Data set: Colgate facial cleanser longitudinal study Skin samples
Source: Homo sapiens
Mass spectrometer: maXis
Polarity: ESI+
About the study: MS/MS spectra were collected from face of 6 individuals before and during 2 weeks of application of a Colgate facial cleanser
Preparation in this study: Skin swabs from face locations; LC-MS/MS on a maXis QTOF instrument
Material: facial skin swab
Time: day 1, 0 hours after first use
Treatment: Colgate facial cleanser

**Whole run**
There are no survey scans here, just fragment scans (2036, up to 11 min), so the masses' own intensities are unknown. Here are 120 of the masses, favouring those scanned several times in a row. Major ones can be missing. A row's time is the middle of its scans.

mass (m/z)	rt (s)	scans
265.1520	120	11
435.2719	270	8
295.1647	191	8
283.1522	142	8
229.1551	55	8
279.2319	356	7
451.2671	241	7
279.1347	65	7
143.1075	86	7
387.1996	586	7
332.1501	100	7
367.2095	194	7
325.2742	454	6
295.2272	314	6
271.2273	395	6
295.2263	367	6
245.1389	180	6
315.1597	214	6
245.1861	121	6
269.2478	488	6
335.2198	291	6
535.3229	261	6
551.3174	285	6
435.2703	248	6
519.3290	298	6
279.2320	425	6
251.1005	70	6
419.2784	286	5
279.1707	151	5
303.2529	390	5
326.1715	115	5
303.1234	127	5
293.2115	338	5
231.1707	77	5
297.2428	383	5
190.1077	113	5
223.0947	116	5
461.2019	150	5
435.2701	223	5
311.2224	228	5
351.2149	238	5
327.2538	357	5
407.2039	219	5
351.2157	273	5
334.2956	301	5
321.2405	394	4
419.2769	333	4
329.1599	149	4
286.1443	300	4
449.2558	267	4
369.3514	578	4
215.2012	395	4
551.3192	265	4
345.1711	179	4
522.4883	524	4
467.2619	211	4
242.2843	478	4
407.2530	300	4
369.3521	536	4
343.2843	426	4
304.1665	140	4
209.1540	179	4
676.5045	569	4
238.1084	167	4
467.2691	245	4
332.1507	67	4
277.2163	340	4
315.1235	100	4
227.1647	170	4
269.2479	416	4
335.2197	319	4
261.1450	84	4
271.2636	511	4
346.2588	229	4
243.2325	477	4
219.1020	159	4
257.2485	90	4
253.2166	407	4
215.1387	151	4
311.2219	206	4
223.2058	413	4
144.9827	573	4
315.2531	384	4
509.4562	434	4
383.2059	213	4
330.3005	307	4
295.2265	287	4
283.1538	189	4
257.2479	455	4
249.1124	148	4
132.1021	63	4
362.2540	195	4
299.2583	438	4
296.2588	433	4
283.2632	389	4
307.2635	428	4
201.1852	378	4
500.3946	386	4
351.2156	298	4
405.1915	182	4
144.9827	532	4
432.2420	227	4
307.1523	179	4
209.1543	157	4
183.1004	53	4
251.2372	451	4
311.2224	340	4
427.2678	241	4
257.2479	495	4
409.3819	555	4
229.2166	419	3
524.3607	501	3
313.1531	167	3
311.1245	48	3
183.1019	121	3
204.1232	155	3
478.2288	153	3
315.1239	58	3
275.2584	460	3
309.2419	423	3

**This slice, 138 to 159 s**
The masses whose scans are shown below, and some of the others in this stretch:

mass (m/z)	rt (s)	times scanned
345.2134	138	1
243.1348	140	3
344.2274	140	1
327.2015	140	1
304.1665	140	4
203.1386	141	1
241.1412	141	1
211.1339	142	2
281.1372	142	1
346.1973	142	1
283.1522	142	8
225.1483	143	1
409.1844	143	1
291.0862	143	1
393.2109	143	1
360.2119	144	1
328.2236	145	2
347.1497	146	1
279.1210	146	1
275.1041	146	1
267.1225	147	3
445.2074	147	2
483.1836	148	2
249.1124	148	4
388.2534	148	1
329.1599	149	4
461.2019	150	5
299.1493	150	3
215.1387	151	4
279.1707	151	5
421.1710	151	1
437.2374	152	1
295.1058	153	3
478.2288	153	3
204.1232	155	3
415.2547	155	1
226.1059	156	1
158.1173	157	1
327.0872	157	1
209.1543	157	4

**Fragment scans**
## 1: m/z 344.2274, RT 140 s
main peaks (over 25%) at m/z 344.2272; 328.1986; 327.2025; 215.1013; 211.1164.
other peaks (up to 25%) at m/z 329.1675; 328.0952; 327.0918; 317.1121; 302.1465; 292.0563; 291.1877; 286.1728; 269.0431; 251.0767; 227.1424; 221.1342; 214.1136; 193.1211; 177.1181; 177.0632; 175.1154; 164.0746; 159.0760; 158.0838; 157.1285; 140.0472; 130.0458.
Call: Best ion formula, uncertain: C14H34NO8+. This scan alone may not settle the call.

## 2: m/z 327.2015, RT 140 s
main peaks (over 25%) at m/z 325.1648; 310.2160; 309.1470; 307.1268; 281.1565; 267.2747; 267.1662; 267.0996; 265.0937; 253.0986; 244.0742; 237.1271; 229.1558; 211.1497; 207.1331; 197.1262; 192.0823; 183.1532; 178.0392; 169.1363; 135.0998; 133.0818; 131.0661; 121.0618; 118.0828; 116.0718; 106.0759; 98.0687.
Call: The ion is C14H31O8+. This scan alone may not settle the call. Much of the strong signal is not assigned to this ion.

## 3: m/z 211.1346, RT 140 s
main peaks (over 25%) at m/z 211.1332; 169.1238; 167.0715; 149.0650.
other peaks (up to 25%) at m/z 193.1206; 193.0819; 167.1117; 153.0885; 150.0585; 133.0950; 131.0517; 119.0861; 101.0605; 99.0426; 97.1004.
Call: Small ions: 119.0861 C9H11+. No formula scored well. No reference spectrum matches.

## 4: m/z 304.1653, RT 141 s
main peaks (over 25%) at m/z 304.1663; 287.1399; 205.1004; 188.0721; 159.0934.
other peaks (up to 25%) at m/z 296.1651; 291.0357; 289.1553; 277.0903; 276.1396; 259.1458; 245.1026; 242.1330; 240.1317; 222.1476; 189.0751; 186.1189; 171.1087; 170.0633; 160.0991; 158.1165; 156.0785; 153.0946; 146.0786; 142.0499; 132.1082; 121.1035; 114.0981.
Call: [M+H]+ of C16H21N3O3; a weak lead is Val-trp, CC(C)C(N)C(=O)NC(Cc1c[nH]c2ccccc12)C(=O)O or something close to it. Likely class: Carboxylic acids and derivatives.
Peak assignments: 142.0499 C6H8NO3+; 159.0934 C10H11N2+; 188.0721 C11H10NO2+; 259.1458 C15H19N2O2+ (loss of CH3NO); 287.1399 C16H19N2O3+ (loss of NH3); 304.1663 C16H22N3O3+ (precursor)
Candidates, with the chance of each: Val-trp, CC(C)C(N)C(=O)NC(Cc1c[nH]c2ccccc12)C(=O)O as [M+H]+, p=31%; 2-(2-aminopentanoylamino)-3-(1H-indol-3-yl)propanoic acid, CCCC(N)C(=O)NC(Cc1c[nH]c2ccccc12)C(=O)O as [M+H]+, p=11%; 3-(1H-indol-3-yl)-2-(pent-4-enoylamino)propanoic acid, C=CCCC(=O)NC(Cc1c[nH]c2ccccc12)C(=O)O as [M+NH4]+, p=3%; other, p=55%

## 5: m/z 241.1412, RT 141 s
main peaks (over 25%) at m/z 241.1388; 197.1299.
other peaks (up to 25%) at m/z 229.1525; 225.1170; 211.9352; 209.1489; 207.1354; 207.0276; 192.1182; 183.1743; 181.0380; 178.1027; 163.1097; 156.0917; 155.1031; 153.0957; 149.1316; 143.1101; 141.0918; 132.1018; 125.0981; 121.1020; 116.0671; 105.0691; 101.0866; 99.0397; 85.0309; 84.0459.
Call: No formula scored well. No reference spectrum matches.

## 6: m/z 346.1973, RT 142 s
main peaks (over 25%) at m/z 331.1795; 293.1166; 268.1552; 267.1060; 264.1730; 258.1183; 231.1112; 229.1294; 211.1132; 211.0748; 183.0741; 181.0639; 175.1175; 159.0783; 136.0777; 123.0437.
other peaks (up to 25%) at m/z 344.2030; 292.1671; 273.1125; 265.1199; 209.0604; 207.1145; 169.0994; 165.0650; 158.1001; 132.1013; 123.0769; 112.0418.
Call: Precursor loses 3 H2O to 292.1671. No formula scored well. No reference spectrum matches.

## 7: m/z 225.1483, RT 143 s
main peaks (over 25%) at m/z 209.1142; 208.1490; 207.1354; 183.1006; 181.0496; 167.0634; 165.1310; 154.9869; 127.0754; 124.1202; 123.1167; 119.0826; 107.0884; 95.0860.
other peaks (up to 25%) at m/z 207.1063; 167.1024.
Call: C13H21O3+; most likely C13H20O3 as [M+H]+. No structure assigned.

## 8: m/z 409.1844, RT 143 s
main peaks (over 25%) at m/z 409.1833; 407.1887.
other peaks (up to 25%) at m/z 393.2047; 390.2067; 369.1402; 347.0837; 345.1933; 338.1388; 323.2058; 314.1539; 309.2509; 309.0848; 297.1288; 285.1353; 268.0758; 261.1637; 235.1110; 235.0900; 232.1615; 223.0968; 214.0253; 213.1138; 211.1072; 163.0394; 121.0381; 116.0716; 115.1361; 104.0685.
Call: Best ion formula, uncertain: C19H30NaO8+. Another ion of the same compound would help confirm this.

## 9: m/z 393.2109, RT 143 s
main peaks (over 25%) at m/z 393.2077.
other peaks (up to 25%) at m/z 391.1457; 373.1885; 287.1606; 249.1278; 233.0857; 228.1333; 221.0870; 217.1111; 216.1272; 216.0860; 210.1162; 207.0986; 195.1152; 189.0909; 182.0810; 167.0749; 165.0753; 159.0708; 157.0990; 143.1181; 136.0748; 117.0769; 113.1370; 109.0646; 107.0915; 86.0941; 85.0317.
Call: Best ion formula, uncertain: C16H34NaO9+. Another ion of the same compound would help confirm this.

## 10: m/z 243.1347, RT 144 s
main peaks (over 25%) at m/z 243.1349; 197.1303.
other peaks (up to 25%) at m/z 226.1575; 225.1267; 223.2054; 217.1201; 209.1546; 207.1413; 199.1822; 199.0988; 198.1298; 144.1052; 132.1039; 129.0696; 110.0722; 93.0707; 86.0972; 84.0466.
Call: C11H19N2O4+; most likely C11H18N2O4 as [M+H]+. No structure assigned. Likely class: Carboxylic acids and derivatives. This scan alone may not settle the call.
Peak assignments: 86.0972 C5H12N+; 93.0707 C7H9+; 129.0696 C10H9+; 197.1303 C10H17N2O2+ (loss of CH2O2); 199.0988 C10H15O4+ (loss of CH4N2); 217.1201 C9H17N2O4+ (loss of C2H2); 243.1349 C11H19N2O4+ (precursor)
Candidates for C11H18N2O4 [M+H]+, with the chance of each: Pyroglutamylleucine, CC(C)CC(NC(=O)C1CCC(=O)N1)C(=O)O, p=34%; PyroglutamylIsoleucine, CCC(C)C(NC(=O)C1CCC(=O)N1)C(=O)O, p=10%; 2-[(5-oxopyrrolidine-2-carbonyl)amino]hexanoic acid, CCCCC(NC(=O)C1CCC(=O)N1)C(=O)O, p=3%; other, p=53%

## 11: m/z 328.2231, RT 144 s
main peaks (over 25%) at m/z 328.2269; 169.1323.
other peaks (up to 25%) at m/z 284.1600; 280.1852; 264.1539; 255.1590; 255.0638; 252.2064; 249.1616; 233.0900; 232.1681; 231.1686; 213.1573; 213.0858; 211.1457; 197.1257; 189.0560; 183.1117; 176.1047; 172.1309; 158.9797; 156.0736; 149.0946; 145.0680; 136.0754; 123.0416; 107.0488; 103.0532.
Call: Best ion formula, uncertain: C16H30N3O4+. This spectrum alone may not be enough to confirm it.

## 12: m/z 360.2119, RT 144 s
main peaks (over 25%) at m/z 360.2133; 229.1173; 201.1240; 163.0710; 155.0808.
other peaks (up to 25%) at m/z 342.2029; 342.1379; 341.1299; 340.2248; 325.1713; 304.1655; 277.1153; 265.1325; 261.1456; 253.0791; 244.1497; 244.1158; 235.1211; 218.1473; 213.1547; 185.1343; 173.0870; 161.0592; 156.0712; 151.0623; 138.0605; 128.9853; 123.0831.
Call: Best ion formula, uncertain: C16H30N3O6+. This spectrum alone may not be enough to confirm it.

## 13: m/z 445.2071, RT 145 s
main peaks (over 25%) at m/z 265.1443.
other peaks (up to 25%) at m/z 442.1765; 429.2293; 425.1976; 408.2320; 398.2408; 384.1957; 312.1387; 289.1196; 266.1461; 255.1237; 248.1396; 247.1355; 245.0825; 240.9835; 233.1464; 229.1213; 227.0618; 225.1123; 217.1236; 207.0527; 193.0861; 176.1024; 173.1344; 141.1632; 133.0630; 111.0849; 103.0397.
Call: C21H33O10+; most likely C21H32O10 as [M+H]+. No structure assigned.
Peak assignments: 103.0397 C4H7O3+; 141.1632 C10H21+; 173.1344 C13H17+; 193.0861 C11H13O3+; 217.1236 C14H17O2+; 225.1123 C12H17O4+; 247.1355 C15H19O3+; 255.1237 C13H19O5+; 265.1443 C15H21O4+
Candidates for C21H32O10 [M+H]+, with the chance of each: dihydrophaseic acid 4-O-glucoside, CC(C=CC1(O)C2(C)COC1(C)CC(OC1OC(CO)C(O)C(O)C1O)C2)=CC(=O)O, p=21%; other, p=79%

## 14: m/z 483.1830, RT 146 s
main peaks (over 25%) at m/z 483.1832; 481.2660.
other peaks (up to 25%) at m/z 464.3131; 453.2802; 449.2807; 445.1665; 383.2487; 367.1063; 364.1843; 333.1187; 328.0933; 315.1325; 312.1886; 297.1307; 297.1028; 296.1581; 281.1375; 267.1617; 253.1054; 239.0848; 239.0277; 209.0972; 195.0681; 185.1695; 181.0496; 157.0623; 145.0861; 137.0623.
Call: Best ion formula, uncertain: C21H32NaO11+. Another ion of the same compound would help confirm this.

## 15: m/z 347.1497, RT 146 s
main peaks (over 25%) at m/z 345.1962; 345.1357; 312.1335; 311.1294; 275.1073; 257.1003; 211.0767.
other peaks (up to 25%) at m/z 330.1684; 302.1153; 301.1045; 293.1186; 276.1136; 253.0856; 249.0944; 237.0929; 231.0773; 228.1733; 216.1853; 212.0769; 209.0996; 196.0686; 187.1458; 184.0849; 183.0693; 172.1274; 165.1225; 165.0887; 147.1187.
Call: The ion is C19H23O6+. This scan alone may not settle the call.

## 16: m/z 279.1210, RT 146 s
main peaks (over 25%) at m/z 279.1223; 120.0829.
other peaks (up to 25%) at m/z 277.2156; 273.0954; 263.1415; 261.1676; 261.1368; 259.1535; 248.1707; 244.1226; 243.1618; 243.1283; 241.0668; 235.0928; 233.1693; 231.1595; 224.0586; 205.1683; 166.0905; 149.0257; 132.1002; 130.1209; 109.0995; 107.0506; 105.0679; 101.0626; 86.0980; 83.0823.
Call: Small ions: 107.0506 C7H7O+, 86.0980 C5H12N+. Possible markers: 86.0980 (leucine or isoleucine immonium). No formula scored well. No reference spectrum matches.

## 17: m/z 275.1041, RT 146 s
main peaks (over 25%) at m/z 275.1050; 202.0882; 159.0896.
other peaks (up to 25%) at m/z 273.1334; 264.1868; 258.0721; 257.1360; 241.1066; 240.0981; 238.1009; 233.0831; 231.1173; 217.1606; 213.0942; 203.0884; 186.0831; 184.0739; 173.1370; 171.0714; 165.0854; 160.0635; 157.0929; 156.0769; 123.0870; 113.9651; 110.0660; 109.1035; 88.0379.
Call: Best ion formula, uncertain: C14H15N2O4+. This scan alone may not settle the call.

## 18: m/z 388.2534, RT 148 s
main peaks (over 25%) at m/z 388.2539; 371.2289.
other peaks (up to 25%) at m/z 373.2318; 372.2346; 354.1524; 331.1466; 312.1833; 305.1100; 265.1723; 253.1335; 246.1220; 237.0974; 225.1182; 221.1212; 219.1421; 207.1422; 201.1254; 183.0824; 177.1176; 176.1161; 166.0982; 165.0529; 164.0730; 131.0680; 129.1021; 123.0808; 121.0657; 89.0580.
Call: [M+NH4]+ of C16H34O9, probably Octaethylene glycol, OCCOCCOCCOCCOCCOCCOCCOCCO. Likely class: Organooxygen compounds. This scan alone may not settle the call.
Peak assignments: 121.0657 C8H9O+; 123.0808 C8H11O+; 183.0824 C13H11O+; 371.2289 C16H35O9+ (loss of NH3); 388.2539 C16H38NO9+ (precursor)
Candidates for C16H34O9 [M+NH4]+, with the chance of each: Octaethylene glycol, OCCOCCOCCOCCOCCOCCOCCOCCO, p=83%; other, p=17%

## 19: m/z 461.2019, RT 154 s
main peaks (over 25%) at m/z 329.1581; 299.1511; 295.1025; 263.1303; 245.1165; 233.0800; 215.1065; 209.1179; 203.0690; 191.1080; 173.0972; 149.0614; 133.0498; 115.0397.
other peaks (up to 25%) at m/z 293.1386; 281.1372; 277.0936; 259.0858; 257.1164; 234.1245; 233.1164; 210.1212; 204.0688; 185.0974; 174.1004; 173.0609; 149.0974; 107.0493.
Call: Likely CC(CCc1ccc(O)cc1)OC1OC(COC2OCC(O)(CO)C2O)C(O)C(O)C1O or a close isomer (C21H32O11, [M+H]+). Likely class: Fatty Acyls.
Peak assignments: 107.0493 C7H7O+; 115.0397 C5H7O3+; 133.0498 C5H9O4+; 149.0614 C9H9O2+; 149.0974 C10H13O+; 173.0609 C11H9O2+; 173.0972 C12H13O+; 185.0974 C13H13O+; 191.1080 C12H15O2+; 209.1179 C12H17O3+; 215.1065 C14H15O2+; 233.0800 C13H13O4+; 233.1164 C14H17O3+; 245.1165 C15H17O3+; 263.1303 C15H19O4+; 277.0936 C11H17O8+; 293.1386 C16H21O5+; 295.1025 C11H19O9+; 299.1511 C15H23O6+
Candidates for C21H32O11 [M+H]+, with the chance of each: CC(CCc1ccc(O)cc1)OC1OC(COC2OCC(O)(CO)C2O)C(O)C(O)C1O, p=10%; other, p=90%

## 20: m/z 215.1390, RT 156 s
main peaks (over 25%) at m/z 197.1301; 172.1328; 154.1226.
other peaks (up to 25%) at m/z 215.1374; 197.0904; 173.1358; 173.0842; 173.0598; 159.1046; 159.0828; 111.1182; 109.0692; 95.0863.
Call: C10H19N2O3+; most likely C10H18N2O3 as [M+H]+. No structure assigned.
Peak assignments: 95.0863 C7H11+; 111.1182 C8H15+; 154.1226 C9H16NO+ (loss of CH3NO2); 172.1328 C9H18NO2+ (loss of HNCO); 197.1301 C10H17N2O2+ (loss of H2O)
Candidates for C10H18N2O3 [M+H]+, with the chance of each: Dethiobiotin, CC1NC(=O)NC1CCCCCC(=O)O, p=24%; other, p=76%

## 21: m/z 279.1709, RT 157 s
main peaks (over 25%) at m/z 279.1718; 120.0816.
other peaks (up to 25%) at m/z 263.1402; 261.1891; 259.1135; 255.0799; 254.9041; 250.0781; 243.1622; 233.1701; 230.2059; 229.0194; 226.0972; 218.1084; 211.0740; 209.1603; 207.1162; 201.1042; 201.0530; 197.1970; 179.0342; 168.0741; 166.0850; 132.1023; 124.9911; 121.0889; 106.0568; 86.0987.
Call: C15H23N2O3+; most likely C15H22N2O3 as [M+H]+. No structure assigned. Likely class: Carboxylic acids and derivatives.
Peak assignments: 120.0816 C8H10N+; 132.1023 C6H14NO2+; 201.1042 C12H13N2O+; 263.1402 C14H19N2O3+ (loss of CH4); 279.1718 C15H23N2O3+ (precursor)

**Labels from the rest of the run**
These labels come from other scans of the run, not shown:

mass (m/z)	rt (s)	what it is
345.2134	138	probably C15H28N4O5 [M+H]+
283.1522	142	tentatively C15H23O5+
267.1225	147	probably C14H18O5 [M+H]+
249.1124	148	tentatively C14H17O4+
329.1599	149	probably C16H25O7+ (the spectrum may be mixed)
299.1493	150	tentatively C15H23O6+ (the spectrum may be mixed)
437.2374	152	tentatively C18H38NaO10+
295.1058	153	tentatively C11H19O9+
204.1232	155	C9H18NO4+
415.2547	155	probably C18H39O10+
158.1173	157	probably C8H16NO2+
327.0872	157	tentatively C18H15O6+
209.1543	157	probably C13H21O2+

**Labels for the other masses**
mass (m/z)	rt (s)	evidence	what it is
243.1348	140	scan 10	probably C11H18N2O4 [M+H]+
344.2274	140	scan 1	tentatively C14H34NO8+
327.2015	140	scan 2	probably C14H31O8+ (the spectrum may be mixed)
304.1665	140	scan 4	tentatively Val-trp or an isomer, C16H21N3O3 [M+H]+
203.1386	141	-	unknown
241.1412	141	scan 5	unknown
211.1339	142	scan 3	unknown
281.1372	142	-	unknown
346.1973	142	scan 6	unknown
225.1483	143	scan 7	probably C13H20O3 [M+H]+
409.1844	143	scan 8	tentatively C19H30NaO8+
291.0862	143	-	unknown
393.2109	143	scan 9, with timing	probably [M+Na]+ of the molecule that gives 388.2534 (likely Octaethylene glycol), usually a lab contaminant
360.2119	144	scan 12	tentatively C16H30N3O6+
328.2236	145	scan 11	tentatively C16H30N3O4+
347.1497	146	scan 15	probably C19H23O6+
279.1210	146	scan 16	unknown
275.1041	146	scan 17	tentatively C14H15N2O4+
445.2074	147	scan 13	probably C21H32O10 [M+H]+
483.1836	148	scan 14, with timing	probably [M+Na]+ of the molecule that gives 461.2019 (C21H32O11)
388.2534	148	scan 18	likely Octaethylene glycol, C16H34O9 [M+NH4]+, usually a lab contaminant
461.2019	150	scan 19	likely CC(CCc1ccc(O)cc1)OC1OC(COC2OCC(O)(CO)C2O)C(O)C(O)C1O or an isomer, C21H32O11 [M+H]+
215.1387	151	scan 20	probably C10H18N2O3 [M+H]+
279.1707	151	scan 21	probably C15H22N2O3 [M+H]+
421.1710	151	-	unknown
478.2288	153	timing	probably [M+NH4]+ of the molecule that gives 461.2019 (C21H32O11)
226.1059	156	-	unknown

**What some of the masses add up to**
- At 148 s, 2 masses probably come from one molecule, likely Octaethylene glycol (C16H34O9), usually a lab contaminant: 388.2534 [M+NH4]+ and 393.2109 [M+Na]+.
- At 150 s, 3 masses probably come from one molecule, likely CC(CCc1ccc(O)cc1)OC1OC(COC2OCC(O)(CO)C2O)C(O)C(O)C1O or an isomer (C21H32O11): 461.2019 [M+H]+, 483.1836 [M+Na]+ and 478.2288 [M+NH4]+.